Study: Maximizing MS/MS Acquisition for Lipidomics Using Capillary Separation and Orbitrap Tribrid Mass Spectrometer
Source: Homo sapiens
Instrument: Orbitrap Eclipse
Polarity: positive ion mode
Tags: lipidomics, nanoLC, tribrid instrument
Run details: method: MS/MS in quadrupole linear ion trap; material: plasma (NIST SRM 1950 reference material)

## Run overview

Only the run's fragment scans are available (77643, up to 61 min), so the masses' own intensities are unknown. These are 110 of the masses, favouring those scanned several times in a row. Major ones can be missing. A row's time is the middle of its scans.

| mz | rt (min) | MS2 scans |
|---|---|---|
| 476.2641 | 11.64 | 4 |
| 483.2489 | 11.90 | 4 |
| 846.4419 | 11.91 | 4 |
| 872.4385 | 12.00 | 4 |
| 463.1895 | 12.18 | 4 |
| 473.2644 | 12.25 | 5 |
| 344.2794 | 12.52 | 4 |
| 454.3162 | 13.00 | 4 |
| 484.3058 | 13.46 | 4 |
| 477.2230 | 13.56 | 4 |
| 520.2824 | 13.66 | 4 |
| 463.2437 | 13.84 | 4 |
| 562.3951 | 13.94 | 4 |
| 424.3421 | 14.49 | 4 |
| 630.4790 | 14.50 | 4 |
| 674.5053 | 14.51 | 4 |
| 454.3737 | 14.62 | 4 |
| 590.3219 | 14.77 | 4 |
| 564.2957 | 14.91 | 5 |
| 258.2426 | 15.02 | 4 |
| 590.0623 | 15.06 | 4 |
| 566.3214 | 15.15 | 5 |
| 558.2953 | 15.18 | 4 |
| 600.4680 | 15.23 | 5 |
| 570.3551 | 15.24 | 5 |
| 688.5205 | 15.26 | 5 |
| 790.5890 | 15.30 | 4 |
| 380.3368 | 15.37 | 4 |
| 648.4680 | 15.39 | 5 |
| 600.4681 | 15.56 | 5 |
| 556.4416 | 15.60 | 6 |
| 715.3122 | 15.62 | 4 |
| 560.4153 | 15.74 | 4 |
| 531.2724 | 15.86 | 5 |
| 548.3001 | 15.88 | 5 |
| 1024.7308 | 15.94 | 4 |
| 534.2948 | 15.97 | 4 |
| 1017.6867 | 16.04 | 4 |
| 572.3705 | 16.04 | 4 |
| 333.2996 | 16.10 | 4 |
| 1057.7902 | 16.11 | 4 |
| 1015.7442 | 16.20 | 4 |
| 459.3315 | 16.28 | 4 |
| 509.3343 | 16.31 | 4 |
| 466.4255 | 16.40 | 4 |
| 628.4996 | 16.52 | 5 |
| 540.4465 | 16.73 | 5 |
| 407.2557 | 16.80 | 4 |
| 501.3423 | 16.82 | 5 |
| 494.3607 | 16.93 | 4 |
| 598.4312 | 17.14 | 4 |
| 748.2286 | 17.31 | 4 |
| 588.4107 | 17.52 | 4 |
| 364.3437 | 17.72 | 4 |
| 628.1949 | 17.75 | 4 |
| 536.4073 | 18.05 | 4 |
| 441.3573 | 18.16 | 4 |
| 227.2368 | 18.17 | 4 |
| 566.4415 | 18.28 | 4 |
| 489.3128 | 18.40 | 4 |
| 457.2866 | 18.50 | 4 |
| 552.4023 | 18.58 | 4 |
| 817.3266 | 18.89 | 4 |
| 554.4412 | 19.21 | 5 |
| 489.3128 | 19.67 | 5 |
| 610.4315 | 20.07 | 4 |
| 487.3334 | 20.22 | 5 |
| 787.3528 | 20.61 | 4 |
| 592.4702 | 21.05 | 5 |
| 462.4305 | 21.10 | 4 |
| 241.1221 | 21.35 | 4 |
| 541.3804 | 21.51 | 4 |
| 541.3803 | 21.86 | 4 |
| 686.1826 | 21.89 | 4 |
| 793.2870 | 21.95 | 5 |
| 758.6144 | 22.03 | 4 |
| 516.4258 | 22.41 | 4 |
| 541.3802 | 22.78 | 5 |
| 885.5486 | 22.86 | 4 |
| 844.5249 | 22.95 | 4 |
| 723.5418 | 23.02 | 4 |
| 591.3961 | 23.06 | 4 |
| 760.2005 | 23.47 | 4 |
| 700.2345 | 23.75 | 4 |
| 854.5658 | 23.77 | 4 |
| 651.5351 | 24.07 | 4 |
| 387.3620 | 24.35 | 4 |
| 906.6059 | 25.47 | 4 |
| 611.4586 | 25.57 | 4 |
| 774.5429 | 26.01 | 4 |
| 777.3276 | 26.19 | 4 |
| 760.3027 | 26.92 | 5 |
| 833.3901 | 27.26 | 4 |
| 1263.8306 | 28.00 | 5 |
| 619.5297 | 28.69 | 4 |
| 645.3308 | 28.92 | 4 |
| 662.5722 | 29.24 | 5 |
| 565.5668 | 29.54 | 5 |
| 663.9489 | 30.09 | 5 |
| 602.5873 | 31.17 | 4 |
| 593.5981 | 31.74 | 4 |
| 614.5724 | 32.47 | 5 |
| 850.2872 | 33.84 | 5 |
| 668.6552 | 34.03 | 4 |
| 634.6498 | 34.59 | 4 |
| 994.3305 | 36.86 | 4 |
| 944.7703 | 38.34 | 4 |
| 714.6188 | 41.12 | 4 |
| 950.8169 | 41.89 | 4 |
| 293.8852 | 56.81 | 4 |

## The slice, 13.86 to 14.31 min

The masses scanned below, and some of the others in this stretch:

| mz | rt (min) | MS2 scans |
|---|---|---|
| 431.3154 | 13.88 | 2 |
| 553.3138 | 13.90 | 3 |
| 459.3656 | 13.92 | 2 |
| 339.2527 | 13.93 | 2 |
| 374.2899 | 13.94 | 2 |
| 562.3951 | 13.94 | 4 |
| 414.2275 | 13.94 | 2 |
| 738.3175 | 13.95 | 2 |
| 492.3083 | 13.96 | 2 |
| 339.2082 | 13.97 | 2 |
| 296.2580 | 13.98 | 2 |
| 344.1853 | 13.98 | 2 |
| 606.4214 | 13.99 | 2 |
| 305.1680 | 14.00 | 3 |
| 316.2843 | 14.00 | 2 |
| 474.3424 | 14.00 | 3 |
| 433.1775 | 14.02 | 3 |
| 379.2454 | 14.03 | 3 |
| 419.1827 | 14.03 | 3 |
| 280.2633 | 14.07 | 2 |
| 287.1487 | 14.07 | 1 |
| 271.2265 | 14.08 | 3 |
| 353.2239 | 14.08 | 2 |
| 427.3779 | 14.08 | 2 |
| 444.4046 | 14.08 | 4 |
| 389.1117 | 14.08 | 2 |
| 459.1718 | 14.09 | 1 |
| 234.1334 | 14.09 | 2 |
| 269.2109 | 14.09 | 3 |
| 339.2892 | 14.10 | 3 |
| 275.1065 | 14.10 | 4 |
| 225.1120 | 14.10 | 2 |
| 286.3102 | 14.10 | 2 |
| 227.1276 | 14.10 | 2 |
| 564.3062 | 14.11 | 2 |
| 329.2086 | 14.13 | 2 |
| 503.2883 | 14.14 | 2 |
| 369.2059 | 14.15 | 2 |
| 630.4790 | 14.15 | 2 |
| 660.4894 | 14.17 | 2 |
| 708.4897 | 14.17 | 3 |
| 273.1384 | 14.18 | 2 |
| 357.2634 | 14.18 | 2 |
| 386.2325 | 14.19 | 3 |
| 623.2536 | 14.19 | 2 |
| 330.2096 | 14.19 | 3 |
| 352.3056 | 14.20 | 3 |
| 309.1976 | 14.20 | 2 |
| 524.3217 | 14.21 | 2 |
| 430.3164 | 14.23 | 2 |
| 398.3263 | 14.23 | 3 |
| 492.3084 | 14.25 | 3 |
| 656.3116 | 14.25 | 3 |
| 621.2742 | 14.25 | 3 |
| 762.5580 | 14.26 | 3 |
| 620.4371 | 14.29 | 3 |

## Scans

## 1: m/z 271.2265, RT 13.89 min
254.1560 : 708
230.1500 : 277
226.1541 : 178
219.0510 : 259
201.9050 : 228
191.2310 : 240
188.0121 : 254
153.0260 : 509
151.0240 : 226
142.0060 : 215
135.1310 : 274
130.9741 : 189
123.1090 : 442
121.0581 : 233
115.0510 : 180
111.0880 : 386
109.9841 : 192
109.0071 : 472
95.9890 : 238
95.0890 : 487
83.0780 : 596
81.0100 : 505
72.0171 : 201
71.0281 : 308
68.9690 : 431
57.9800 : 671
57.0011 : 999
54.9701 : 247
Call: Tentative composition C16H31O3+. Another ion of the same compound would help confirm this. Some main peaks are unassigned, so the spectrum may be mixed.

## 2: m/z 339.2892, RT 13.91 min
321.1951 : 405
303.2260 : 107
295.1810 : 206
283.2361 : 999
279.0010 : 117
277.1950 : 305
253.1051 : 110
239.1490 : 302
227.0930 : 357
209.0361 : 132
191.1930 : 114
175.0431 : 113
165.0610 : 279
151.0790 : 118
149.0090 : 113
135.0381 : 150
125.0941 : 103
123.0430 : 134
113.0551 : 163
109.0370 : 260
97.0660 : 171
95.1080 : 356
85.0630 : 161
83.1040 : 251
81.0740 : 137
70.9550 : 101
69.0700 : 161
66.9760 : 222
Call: Tentative composition C21H39O3+. Some main peaks are unassigned, so the spectrum may be mixed.

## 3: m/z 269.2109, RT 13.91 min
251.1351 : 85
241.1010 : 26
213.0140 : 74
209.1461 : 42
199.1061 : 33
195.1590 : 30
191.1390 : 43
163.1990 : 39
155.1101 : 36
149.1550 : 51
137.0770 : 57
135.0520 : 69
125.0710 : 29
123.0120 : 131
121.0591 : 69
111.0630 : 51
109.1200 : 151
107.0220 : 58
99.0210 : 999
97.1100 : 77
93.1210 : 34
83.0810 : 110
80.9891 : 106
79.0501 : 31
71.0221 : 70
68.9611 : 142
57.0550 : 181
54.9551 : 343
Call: Ion formula C16H29O3+; adduct and structure open. A better scan would help confirm this. Some main peaks are unassigned, so the spectrum may be mixed.

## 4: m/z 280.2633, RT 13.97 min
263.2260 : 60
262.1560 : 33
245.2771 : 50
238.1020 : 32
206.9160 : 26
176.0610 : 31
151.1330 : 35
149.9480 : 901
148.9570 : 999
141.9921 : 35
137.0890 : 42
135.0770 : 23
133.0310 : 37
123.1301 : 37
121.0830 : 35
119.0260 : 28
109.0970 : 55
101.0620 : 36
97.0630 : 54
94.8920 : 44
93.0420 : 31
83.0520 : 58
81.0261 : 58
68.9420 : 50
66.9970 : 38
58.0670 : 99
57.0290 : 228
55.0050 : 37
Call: Tentative composition C18H34NO+. Some main peaks are unassigned, so the spectrum may be mixed.

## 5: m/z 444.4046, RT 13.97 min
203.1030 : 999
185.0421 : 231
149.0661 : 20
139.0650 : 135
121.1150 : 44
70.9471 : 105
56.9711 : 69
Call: Ion formula C26H54NO4+; adduct and structure open. A better scan would help confirm this. Some main peaks are unassigned, so the spectrum may be mixed.

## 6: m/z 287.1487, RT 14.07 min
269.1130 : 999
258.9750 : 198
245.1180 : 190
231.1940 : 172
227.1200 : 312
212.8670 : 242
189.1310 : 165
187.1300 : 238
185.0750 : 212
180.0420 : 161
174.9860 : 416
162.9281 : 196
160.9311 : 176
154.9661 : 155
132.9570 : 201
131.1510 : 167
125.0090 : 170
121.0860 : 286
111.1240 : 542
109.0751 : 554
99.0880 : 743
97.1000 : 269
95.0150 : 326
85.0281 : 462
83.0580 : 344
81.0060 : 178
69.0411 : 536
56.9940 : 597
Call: No confident formula. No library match.

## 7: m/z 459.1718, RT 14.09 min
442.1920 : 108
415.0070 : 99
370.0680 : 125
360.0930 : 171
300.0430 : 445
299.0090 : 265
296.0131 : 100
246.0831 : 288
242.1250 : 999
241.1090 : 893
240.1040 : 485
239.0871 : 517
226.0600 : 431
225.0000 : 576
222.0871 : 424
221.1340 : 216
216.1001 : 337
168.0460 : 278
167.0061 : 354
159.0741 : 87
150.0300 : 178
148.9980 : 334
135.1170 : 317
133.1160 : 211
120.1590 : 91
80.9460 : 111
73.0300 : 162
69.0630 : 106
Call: No confident formula. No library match.

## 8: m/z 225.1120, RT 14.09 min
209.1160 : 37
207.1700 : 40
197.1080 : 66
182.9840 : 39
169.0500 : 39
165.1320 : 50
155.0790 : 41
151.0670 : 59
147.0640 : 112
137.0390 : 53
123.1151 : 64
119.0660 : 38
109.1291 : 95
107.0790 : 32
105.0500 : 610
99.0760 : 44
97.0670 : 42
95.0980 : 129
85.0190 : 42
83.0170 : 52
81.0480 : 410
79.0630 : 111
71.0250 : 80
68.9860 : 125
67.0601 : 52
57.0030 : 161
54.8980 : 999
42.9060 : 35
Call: Ion formula C12H17O4+; adduct and structure open. A better scan would help confirm this.

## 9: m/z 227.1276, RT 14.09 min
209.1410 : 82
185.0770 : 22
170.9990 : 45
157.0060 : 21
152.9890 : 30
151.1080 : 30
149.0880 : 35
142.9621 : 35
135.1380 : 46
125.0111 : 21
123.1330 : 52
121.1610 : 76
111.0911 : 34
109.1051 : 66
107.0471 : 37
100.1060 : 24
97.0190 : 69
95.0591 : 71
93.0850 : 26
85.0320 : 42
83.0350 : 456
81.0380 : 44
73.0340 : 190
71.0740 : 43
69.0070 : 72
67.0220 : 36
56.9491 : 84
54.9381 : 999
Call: Ion formula C12H19O4+; adduct and structure open. A better scan would help confirm this. Some main peaks are unassigned, so the spectrum may be mixed.

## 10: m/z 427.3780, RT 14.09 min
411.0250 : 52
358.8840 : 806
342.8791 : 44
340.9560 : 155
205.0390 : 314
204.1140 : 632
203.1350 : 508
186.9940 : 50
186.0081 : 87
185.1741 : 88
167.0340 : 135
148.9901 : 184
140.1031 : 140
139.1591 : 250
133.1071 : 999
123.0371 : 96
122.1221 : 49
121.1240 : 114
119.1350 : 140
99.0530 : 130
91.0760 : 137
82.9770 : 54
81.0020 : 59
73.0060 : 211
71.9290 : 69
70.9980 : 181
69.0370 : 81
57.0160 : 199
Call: Tentative composition C26H51O4+. A better scan would help confirm this. Some main peaks are unassigned, so the spectrum may be mixed.

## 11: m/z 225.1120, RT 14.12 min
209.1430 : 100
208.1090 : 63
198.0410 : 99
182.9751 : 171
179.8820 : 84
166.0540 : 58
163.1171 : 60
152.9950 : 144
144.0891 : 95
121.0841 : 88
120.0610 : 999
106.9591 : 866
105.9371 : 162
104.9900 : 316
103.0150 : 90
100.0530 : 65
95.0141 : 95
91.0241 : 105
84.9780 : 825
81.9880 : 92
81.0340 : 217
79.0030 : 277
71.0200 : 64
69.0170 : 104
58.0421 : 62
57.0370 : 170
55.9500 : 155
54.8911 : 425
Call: Tentative composition C12H17O4+. Some main peaks are unassigned, so the spectrum may be mixed.

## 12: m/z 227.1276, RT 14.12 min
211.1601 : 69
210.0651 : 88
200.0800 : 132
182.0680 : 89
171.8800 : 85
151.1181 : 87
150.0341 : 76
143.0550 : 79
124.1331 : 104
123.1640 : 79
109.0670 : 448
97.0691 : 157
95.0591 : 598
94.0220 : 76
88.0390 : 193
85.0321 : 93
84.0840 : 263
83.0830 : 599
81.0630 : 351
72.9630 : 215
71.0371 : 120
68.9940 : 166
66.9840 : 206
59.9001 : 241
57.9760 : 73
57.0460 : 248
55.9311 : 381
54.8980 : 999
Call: Ion formula C12H19O4+; adduct and structure open. A better scan would help confirm this. Some main peaks are unassigned, so the spectrum may be mixed.

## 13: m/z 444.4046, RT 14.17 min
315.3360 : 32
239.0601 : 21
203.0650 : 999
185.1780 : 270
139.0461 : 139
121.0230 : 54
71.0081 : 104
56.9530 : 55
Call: Ion formula C26H54NO4+; adduct and structure open. A better scan would help confirm this. Some main peaks are unassigned, so the spectrum may be mixed.

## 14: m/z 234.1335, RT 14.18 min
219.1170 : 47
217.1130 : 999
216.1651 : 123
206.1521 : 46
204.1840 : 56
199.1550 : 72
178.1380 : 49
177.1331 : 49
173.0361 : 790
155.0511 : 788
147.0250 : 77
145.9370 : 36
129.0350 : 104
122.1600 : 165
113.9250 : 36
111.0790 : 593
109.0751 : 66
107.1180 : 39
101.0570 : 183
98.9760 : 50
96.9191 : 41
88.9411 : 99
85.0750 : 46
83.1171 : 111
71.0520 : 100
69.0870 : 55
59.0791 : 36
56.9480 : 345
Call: Tentative composition C10H20NO5+. A better scan would help confirm this. Some main peaks are unassigned, so the spectrum may be mixed.

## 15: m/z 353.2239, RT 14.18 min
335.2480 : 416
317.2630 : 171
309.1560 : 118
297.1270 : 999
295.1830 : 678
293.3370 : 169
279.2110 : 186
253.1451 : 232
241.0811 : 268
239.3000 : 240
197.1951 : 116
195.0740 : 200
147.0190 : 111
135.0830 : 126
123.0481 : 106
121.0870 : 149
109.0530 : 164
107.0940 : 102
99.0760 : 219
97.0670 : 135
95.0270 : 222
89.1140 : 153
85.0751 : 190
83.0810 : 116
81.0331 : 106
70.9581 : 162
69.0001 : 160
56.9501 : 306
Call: No confident formula. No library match.

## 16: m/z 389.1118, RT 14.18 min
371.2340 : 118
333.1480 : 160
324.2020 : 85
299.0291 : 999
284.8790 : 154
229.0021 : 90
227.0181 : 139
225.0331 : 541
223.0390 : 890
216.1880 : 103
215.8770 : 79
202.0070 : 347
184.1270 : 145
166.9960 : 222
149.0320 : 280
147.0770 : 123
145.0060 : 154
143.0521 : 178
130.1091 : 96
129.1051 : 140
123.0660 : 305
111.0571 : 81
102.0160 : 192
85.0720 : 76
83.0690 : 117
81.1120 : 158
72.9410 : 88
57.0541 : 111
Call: No confident formula. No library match.

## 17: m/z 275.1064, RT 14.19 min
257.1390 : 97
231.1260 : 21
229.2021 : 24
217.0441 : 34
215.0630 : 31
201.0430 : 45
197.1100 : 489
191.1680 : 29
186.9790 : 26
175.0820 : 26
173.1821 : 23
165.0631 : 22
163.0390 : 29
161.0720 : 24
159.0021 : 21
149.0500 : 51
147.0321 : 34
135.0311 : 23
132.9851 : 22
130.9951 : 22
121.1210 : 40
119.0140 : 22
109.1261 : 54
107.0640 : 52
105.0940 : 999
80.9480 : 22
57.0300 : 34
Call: Ion formula C19H15O2+; adduct and structure open. A better scan would help confirm this. Some main peaks are unassigned, so the spectrum may be mixed.

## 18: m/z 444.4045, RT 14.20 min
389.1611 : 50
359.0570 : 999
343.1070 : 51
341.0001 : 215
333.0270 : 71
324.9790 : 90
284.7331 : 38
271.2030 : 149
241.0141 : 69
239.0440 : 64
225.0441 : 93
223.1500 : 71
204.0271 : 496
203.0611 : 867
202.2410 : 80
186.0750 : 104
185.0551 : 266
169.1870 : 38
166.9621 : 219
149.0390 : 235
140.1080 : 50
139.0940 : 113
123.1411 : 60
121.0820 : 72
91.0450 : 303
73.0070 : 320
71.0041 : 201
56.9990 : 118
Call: Ion formula C26H54NO4+; adduct and structure open. A better scan would help confirm this. Some main peaks are unassigned, so the spectrum may be mixed.

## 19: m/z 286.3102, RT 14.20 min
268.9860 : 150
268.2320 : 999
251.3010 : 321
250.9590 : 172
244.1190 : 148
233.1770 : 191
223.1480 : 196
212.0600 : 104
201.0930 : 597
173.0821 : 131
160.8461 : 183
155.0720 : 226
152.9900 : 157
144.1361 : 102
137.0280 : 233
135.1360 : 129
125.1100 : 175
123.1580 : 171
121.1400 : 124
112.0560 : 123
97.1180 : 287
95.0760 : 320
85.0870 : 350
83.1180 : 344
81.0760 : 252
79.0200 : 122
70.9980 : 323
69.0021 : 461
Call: Tentative composition C18H40NO+. A better scan would help confirm this. Some main peaks are unassigned, so the spectrum may be mixed.

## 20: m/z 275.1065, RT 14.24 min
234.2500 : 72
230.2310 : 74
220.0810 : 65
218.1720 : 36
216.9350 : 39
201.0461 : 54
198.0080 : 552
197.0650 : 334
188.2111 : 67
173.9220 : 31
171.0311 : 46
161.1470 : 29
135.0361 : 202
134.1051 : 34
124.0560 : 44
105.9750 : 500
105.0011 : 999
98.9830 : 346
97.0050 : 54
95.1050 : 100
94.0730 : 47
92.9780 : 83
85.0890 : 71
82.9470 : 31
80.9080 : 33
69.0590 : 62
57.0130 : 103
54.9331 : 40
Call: Ion formula C19H15O2+; adduct and structure open. A better scan would help confirm this. Some main peaks are unassigned, so the spectrum may be mixed.

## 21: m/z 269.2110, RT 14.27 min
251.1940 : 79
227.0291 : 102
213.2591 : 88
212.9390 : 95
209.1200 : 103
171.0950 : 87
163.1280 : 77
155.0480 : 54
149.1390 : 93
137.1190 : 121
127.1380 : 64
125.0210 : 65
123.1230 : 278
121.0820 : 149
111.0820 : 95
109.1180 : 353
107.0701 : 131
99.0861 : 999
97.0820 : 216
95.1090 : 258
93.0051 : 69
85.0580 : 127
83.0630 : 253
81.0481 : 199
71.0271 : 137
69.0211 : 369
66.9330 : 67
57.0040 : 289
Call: Ion formula C16H29O3+; adduct and structure open. A better scan would help confirm this. Some main peaks are unassigned, so the spectrum may be mixed.

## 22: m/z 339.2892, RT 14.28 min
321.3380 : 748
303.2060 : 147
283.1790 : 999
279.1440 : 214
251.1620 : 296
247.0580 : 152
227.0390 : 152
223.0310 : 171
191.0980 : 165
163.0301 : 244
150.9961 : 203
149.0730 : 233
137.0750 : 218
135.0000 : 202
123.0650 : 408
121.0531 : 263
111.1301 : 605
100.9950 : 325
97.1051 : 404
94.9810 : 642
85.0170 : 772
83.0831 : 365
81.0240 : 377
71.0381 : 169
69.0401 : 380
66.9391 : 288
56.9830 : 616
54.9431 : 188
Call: Ion formula C21H39O3+; adduct and structure open. A better scan would help confirm this. Some main peaks are unassigned, so the spectrum may be mixed.

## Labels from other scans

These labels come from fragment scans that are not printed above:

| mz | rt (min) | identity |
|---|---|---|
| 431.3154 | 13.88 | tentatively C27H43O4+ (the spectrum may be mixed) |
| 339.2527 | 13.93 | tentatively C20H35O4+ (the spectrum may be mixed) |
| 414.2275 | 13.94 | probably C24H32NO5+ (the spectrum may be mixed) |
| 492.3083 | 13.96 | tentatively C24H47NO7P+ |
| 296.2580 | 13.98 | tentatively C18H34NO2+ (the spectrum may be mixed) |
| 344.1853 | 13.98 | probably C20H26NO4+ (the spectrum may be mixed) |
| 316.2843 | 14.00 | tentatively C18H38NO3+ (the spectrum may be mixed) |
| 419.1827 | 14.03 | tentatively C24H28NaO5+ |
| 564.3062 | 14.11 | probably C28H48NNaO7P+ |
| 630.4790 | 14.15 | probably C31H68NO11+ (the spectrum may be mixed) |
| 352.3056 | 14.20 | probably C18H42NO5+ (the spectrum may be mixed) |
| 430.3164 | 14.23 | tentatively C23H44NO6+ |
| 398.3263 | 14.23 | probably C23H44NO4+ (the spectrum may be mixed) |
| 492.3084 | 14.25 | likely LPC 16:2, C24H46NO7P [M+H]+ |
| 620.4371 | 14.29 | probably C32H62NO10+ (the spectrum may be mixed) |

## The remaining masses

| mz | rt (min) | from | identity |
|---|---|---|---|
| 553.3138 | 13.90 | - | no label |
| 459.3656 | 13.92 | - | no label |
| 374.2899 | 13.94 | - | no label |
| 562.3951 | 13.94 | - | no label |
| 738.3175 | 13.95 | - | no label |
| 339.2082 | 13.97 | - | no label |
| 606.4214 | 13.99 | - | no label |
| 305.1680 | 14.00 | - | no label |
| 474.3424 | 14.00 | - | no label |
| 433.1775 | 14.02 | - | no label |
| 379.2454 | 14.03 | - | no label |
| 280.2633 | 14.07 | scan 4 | tentatively C18H34NO+ (the spectrum may be mixed) |
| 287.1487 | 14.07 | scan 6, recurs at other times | no label (perhaps background, or a peak's tail) |
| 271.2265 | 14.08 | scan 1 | tentatively C16H31O3+ (the spectrum may be mixed) |
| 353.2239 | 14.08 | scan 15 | no label |
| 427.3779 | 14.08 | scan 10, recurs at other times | tentatively C26H51O4+ (the spectrum may be mixed) (perhaps background, or a peak's tail) |
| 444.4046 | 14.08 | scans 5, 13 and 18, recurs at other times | probably C26H54NO4+ (the spectrum may be mixed) (perhaps background, or a peak's tail) |
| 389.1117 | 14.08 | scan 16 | no label |
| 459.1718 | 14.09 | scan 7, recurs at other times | no label (perhaps background, or a peak's tail) |
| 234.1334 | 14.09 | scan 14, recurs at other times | tentatively C10H20NO5+ (the spectrum may be mixed) (perhaps background, or a peak's tail) |
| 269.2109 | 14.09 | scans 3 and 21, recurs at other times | probably C16H29O3+ (the spectrum may be mixed) (perhaps background, or a peak's tail) |
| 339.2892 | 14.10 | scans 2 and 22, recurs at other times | tentatively C21H39O3+ (the spectrum may be mixed) (perhaps background, or a peak's tail) |
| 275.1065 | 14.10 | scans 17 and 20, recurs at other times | probably C19H15O2+ (the spectrum may be mixed) (perhaps background, or a peak's tail) |
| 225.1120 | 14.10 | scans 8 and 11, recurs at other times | probably C12H17O4+ (perhaps background, or a peak's tail) |
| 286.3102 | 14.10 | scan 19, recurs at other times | tentatively C18H40NO+ (the spectrum may be mixed) (perhaps background, or a peak's tail) |
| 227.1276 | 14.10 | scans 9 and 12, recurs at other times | probably C12H19O4+ (the spectrum may be mixed) (perhaps background, or a peak's tail) |
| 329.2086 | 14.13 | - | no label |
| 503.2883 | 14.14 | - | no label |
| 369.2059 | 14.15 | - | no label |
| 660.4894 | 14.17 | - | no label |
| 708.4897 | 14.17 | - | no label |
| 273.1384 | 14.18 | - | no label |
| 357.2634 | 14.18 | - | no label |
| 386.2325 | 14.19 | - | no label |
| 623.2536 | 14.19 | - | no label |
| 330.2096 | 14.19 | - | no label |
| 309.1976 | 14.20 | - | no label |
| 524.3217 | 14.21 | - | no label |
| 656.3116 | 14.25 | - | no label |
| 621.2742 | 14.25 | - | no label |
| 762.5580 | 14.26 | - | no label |